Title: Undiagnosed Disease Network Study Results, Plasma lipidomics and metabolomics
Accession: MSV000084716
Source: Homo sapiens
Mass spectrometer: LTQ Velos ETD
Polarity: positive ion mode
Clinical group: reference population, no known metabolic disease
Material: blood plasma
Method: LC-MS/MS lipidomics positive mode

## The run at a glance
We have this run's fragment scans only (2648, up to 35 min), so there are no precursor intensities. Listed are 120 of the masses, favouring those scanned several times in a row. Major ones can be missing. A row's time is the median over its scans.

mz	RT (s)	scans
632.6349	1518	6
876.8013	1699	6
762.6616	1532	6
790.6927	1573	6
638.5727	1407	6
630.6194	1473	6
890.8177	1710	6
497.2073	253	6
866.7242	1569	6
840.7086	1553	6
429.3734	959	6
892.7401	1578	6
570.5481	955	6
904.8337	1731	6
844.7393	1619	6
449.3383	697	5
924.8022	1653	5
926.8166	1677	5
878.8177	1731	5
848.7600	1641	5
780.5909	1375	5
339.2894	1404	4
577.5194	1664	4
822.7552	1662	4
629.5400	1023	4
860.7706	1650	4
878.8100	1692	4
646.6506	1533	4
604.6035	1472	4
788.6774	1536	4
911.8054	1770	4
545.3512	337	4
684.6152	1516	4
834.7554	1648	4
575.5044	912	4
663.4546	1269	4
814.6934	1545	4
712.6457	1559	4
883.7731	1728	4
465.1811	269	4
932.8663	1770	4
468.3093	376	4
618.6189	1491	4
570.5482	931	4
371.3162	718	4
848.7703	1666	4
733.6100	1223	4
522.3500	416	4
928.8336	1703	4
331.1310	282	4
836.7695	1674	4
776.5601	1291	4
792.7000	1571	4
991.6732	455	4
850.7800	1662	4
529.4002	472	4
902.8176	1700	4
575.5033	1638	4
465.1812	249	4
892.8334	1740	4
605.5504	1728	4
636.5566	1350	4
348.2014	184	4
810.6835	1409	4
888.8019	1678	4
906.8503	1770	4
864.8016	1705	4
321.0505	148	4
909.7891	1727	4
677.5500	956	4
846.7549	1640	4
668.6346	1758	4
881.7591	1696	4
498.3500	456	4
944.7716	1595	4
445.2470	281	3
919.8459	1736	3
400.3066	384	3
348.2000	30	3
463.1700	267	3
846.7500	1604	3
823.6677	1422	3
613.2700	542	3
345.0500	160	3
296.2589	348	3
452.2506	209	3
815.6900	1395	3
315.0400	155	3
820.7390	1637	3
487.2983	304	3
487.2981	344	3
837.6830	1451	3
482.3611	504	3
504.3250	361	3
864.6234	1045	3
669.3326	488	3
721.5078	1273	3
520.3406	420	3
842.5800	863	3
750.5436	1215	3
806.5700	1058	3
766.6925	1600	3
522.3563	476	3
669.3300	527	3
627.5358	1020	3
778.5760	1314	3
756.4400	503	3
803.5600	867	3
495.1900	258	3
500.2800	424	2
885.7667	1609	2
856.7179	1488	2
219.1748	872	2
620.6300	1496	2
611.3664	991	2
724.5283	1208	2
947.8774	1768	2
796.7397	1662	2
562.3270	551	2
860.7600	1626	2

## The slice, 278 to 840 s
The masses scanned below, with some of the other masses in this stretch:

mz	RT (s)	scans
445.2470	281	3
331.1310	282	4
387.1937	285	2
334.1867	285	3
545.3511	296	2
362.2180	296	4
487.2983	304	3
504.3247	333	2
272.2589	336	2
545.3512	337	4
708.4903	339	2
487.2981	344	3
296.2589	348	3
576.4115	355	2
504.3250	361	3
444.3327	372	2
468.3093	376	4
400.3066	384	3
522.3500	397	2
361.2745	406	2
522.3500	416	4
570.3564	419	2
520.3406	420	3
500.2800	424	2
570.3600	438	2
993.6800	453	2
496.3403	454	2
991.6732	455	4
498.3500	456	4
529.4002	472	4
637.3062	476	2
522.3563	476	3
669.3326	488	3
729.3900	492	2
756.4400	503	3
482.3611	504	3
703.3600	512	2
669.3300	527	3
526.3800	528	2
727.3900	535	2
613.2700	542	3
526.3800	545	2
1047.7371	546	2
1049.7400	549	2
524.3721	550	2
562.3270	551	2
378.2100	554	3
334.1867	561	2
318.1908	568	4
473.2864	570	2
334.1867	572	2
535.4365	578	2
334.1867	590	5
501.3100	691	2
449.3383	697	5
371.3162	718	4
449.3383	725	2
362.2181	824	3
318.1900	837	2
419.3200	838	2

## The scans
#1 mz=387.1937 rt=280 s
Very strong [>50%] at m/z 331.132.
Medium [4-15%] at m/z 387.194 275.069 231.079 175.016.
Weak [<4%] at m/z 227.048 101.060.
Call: Ion formula probably C22H23N6O+. Possibly formed in the source.
Fragment ions:
- 331.132 = C18H15N6O+ (C4H8 lost)
- 387.194 = C22H23N6O+ (precursor)

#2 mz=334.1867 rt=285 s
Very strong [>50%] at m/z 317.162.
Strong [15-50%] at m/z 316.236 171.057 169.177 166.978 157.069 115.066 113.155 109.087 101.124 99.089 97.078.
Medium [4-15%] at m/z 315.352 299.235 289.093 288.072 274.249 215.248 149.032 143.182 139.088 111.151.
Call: Ion formula C15H28NO7+; adduct and structure open. A better scan would help confirm this. Much of the strong signal is not assigned to this ion.

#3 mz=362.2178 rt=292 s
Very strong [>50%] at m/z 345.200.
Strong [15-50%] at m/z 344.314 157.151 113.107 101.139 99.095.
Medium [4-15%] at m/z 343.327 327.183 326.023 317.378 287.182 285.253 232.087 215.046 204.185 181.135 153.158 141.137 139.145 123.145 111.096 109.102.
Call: Ion formula C17H32NO7+; adduct and structure open. A better scan would help confirm this. Much of the strong signal is not assigned to this ion.

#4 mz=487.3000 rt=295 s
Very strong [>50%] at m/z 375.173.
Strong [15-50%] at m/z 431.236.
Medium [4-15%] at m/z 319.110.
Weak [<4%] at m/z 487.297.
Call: [M+H]+ of C29H43O4P; best candidate, uncertain: CC(C)(C)c1cc2c(c(C(C)(C)C)c1)OP(=O)(O)Oc1c(cc(C(C)(C)C)cc1C(C)(C)C)C2. Likely class: Organic phosphoric acids and derivatives.
Ranked candidates for C29H43O4P [M+H]+:
- CC(C)(C)c1cc2c(c(C(C)(C)C)c1)OP(=O)(O)Oc1c(cc(C(C)(C)C)cc1C(C)(C)C)C2: 52%
- CC(C)(C)c1ccc2c(C(C)(C)C)c1Cc1c(C(C)(C)C)ccc(c1C(C)(C)C)OP(=O)(O)O2: 4%
- COP1(=O)Oc2c(cc(C(C)(C)C)cc2C(C)(C)C)-c2cc(C(C)(C)C)cc(C(C)(C)C)c2O1: 4%
- CC(C)(C)c1cc2c(c(C(C)(C)C)c1)Cc1c(cc(C(C)(C)C)cc1C(C)(C)C)OP(=O)(O)O2: 4%
- not listed: 36%
Fragment ions:
- 319.110 = C17H20O4P+
- 375.173 = C21H28O4P+
- 431.236 = C25H36O4P+ (C4H8 lost)
- 487.297 = C29H44O4P+ (precursor)

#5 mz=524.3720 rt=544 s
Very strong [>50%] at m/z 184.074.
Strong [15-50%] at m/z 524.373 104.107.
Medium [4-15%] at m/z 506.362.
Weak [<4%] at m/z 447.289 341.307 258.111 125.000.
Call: [M+H]+ of LPC 18:0, C26H54NO7P (rule-based lipid annotation).
Fragment ions:
- 104.107 = C5H14NO+
- 184.074 = C5H15NO4P+
- 506.362 = C26H53NO6P+ (H2O lost)
- 524.373 = C26H55NO7P+ (precursor)

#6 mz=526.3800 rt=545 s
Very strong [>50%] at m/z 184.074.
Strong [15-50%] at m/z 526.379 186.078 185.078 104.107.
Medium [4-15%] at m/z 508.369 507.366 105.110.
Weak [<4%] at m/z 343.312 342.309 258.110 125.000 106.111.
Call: Ion formula probably C26H55NO7P+. What was isolated is the M+2 isotope of that ion.

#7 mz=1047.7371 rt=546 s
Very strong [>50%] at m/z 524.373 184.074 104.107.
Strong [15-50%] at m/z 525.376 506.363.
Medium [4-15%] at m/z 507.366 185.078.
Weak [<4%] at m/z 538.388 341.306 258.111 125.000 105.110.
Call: Elutes with scan 5, and together they fit one molecule, C26H54NO7P, as [M+H]+ there and [2M+H]+ here. That would make the ion C52H109N2O14P2+.
Fragment ions:
- 104.107 = C5H14NO+
- 184.074 = C5H15NO4P+

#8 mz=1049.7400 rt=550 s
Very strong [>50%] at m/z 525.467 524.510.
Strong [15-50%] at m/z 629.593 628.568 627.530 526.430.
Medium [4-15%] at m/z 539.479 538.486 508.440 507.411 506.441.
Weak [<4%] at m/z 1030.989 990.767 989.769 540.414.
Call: Ion formula probably C52H109N2O14P2+. What was isolated is the M+2 isotope of that ion.

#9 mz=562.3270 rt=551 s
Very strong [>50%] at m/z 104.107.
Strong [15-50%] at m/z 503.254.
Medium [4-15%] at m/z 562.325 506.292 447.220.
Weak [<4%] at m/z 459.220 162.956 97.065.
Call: Elutes with scan 5, and together they fit one molecule, C26H54NO7P, as [M+H]+ there and [M+K]+ here. A weak lead: LPC 18:0, C26H54NO7P, [M+K]+.
Fragment ions:
- 104.107 = C5H14NO+
- 503.254 = C23H45KO7P+ (C3H9N lost)
- 562.325 = C26H54KNO7P+ (precursor)

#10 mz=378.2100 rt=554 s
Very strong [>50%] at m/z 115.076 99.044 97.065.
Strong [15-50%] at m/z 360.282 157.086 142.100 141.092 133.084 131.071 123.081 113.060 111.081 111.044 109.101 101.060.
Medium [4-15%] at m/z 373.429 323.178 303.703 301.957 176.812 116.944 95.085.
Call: By mass alone: 141.092 C8H13O2+, 131.071 C6H11O3+, 123.081 C8H11O+, 115.076 C6H11O2+, 111.081 C7H11O+, 111.044 C6H7O2+, 109.101 C8H13+, 101.060 C5H9O2+, 97.065 C6H9O+. Tentative formulas, best first: C21H32NO3S+ 0.45; C15H33NNaO8+ 0.11. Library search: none.

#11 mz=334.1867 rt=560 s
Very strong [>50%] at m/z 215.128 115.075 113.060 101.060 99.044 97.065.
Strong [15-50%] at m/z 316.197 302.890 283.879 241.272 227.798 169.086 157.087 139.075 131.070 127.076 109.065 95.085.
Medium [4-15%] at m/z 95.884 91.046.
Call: Ion formula probably C15H28NO7+. This spectrum alone may not be enough to confirm it.
Fragment ions:
- 95.085 = C7H11+
- 97.065 = C6H9O+
- 99.044 = C5H7O2+
- 101.060 = C5H9O2+
- 109.065 = C7H9O+
- 113.060 = C6H9O2+
- 115.075 = C6H11O2+
- 127.076 = C7H11O2+
- 131.070 = C6H11O3+
- 139.075 = C8H11O2+
- 157.087 = C8H13O3+
- 169.086 = C9H13O3+
- 215.128 = C11H19O4+

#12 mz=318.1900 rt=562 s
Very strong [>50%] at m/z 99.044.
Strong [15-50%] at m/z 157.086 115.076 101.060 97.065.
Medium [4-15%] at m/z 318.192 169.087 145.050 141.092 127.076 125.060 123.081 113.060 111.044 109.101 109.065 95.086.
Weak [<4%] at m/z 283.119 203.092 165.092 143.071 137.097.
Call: Likely formula C15H24O6 ([M+NH4]+, ion C15H28NO6+).
Ranked candidates for C15H24O6 [M+NH4]+:
- CC=COC1C(C2COC(C)(C)O2)OC2OC(C)(C)OC21: 11%
- not listed: 89%
Fragment ions:
- 95.086 = C7H11+
- 97.065 = C6H9O+
- 99.044 = C5H7O2+
- 101.060 = C5H9O2+
- 109.065 = C7H9O+
- 109.101 = C8H13+
- 111.044 = C6H7O2+
- 113.060 = C6H9O2+
- 115.076 = C6H11O2+
- 123.081 = C8H11O+
- 125.060 = C7H9O2+
- 127.076 = C7H11O2+
- 141.092 = C8H13O2+
- 145.050 = C6H9O4+
- 157.086 = C8H13O3+
- 169.087 = C9H13O3+
- 318.192 = C15H28NO6+ (precursor)

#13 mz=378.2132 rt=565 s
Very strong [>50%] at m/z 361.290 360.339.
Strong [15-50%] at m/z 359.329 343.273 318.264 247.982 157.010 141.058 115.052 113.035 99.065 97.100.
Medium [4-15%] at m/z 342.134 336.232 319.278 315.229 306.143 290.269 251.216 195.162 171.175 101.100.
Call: By mass alone: 171.175 C11H23O+, 113.035 C4H5N2O2+. Formula: undetermined. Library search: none.

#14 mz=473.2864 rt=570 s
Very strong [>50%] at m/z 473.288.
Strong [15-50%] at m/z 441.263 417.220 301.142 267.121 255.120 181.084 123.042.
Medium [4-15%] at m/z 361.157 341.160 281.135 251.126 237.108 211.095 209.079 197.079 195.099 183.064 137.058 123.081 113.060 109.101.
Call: By mass alone: 123.081 C8H11O+, 113.060 C6H9O2+, 109.101 C8H13+. Formula: undetermined. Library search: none.

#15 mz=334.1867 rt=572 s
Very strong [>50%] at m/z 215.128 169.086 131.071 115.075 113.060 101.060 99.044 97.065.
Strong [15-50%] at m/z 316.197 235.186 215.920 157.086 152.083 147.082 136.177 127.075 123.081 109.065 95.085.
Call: Ion formula probably C15H28NO7+. This spectrum alone may not be enough to confirm it.
Fragment ions:
- 95.085 = C7H11+
- 97.065 = C6H9O+
- 99.044 = C5H7O2+
- 101.060 = C5H9O2+
- 109.065 = C7H9O+
- 113.060 = C6H9O2+
- 115.075 = C6H11O2+
- 123.081 = C8H11O+
- 127.075 = C7H11O2+
- 131.071 = C6H11O3+
- 152.083 = C9H12O2+•
- 157.086 = C8H13O3+
- 169.086 = C9H13O3+
- 215.128 = C11H19O4+

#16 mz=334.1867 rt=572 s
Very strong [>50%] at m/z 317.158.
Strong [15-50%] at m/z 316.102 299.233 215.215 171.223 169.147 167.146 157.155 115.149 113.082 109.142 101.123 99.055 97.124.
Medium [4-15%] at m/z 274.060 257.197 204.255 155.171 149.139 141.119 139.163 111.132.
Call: By mass alone: 115.149 C8H19+, 113.082 C4H9N4+. Formula: undetermined. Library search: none.

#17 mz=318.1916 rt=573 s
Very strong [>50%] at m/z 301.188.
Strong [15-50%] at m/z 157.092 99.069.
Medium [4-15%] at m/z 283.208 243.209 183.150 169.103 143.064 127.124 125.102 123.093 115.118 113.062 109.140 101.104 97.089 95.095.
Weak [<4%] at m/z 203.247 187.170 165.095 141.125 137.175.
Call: Ion formula C15H28NO6+; adduct and structure open. A better scan would help confirm this.

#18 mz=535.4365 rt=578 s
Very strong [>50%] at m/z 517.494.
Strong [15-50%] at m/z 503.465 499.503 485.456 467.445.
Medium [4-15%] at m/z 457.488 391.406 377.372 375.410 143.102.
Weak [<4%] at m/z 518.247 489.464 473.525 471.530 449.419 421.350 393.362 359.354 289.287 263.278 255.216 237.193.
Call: Ion formula probably C33H59O5+. A better scan would help confirm this. Much of the strong signal is not assigned to this ion.

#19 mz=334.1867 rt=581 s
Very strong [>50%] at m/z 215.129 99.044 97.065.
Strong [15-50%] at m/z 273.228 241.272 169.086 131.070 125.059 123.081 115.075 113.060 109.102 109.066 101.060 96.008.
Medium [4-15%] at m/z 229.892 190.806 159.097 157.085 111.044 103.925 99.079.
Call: Likely formula C15H24O7 ([M+NH4]+, ion C15H28NO7+). A better scan would help confirm this.
Fragment ions:
- 97.065 = C6H9O+
- 99.044 = C5H7O2+
- 101.060 = C5H9O2+
- 109.066 = C7H9O+
- 109.102 = C8H13+
- 111.044 = C6H7O2+
- 113.060 = C6H9O2+
- 115.075 = C6H11O2+
- 123.081 = C8H11O+
- 125.059 = C7H9O2+
- 131.070 = C6H11O3+
- 169.086 = C9H13O3+
- 215.129 = C11H19O4+

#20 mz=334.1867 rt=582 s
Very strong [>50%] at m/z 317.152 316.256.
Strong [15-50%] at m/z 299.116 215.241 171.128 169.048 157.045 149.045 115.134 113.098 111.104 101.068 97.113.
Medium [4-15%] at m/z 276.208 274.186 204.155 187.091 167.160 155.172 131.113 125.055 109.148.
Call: Ion formula C15H28NO7+; adduct and structure open. A better scan would help confirm this. Much of the strong signal is not assigned to this ion.

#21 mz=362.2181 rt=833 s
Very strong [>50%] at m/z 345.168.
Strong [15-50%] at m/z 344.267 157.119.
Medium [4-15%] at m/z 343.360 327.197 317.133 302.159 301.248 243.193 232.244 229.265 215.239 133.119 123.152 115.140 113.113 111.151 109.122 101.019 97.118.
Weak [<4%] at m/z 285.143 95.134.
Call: Ion formula C17H32NO7+; adduct and structure open. A better scan would help confirm this. Much of the strong signal is not assigned to this ion.

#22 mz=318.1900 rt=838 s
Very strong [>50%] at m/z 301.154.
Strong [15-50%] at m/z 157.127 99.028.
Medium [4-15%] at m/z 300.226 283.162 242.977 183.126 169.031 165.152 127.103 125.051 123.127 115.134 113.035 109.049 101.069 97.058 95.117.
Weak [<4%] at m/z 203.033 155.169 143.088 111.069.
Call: Ion formula C15H28NO6+; adduct and structure open. A better scan would help confirm this.

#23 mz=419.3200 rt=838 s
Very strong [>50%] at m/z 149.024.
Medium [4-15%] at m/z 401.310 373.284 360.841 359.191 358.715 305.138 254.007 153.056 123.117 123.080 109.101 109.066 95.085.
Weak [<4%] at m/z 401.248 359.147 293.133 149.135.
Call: Neutral losses: H2O to 401.310. Tentative formulas, best first: C23H47O4S+ 0.53. The first would be C23H46O4S as [M+H]+. Under C23H47O4S+: assigned ions: 401.310 C23H45O3S+, 123.117 C9H15+, 123.080 C8H11O+, 109.101 C8H13+, 109.066 C7H9O+, 95.085 C7H11+. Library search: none.

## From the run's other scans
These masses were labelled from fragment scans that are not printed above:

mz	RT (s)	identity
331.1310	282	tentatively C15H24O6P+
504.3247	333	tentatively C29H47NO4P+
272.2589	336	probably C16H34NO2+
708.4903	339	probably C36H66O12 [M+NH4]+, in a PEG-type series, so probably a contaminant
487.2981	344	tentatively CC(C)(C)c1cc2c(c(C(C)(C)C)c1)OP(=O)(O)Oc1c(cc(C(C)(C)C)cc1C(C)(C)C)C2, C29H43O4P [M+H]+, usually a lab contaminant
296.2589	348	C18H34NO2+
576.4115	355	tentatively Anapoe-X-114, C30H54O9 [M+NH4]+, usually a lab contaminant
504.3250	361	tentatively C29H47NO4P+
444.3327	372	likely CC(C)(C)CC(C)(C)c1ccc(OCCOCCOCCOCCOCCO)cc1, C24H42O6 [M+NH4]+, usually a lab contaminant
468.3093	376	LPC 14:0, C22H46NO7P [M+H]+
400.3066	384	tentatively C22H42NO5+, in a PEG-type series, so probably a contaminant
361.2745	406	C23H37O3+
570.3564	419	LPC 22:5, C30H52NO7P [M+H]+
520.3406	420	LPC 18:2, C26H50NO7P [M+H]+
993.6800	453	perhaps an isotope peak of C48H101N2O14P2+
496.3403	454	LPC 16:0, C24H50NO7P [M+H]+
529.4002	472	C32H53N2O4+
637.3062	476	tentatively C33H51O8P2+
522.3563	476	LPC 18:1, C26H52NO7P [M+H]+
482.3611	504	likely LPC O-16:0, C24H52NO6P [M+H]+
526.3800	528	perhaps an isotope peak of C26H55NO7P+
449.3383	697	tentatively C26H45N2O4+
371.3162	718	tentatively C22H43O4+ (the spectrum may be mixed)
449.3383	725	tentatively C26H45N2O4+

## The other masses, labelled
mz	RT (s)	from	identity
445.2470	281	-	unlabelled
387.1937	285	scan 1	tentatively C22H23N6O+
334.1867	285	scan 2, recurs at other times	probably C15H28NO7+ (the spectrum may be mixed) (perhaps background, or a peak's tail)
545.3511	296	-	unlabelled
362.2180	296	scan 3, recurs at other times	probably C17H32NO7+ (the spectrum may be mixed) (perhaps background, or a peak's tail)
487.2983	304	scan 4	tentatively CC(C)(C)c1cc2c(c(C(C)(C)C)c1)OP(=O)(O)Oc1c(cc(C(C)(C)C)cc1C(C)(C)C)C2, C29H43O4P [M+H]+, usually a lab contaminant
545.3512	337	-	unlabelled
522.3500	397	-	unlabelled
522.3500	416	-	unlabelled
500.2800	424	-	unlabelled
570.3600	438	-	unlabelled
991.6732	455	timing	probably [2M+H]+ of the molecule that gives 496.3403 (LPC 16:0)
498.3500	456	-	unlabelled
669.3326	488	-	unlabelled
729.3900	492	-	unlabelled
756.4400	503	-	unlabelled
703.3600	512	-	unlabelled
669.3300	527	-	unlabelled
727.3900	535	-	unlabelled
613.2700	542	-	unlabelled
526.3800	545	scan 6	perhaps an isotope peak of C26H55NO7P+
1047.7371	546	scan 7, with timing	probably [2M+H]+ of the molecule that gives 524.3721 (LPC 18:0)
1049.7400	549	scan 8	perhaps an isotope peak of C52H109N2O14P2+
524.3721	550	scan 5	LPC 18:0, C26H54NO7P [M+H]+
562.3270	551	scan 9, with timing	probably [M+K]+ of the molecule that gives 524.3721 (LPC 18:0)
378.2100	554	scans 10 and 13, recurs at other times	unlabelled (perhaps background, or a peak's tail)
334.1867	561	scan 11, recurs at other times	tentatively C15H28NO7+ (perhaps background, or a peak's tail)
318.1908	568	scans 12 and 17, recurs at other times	probably C15H24O6 [M+NH4]+ (perhaps background, or a peak's tail)
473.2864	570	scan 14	unlabelled
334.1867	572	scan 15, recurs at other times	tentatively C15H28NO7+ (perhaps background, or a peak's tail)
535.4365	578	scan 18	tentatively C33H59O5+ (the spectrum may be mixed)
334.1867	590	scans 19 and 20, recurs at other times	probably C15H24O7 [M+NH4]+ (perhaps background, or a peak's tail)
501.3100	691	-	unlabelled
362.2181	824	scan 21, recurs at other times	probably C17H32NO7+ (the spectrum may be mixed) (perhaps background, or a peak's tail)
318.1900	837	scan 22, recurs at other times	probably C15H28NO6+ (perhaps background, or a peak's tail)
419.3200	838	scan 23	unlabelled

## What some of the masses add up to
- At 454 s, 2 masses probably come from one molecule, LPC 16:0 (C24H50NO7P): 496.3403 [M+H]+ and 991.6732 [2M+H]+.
- At 550 s, 3 masses probably come from one molecule, LPC 18:0 (C26H54NO7P): 524.3721 [M+H]+, 562.3270 [M+K]+ and 1047.7371 [2M+H]+.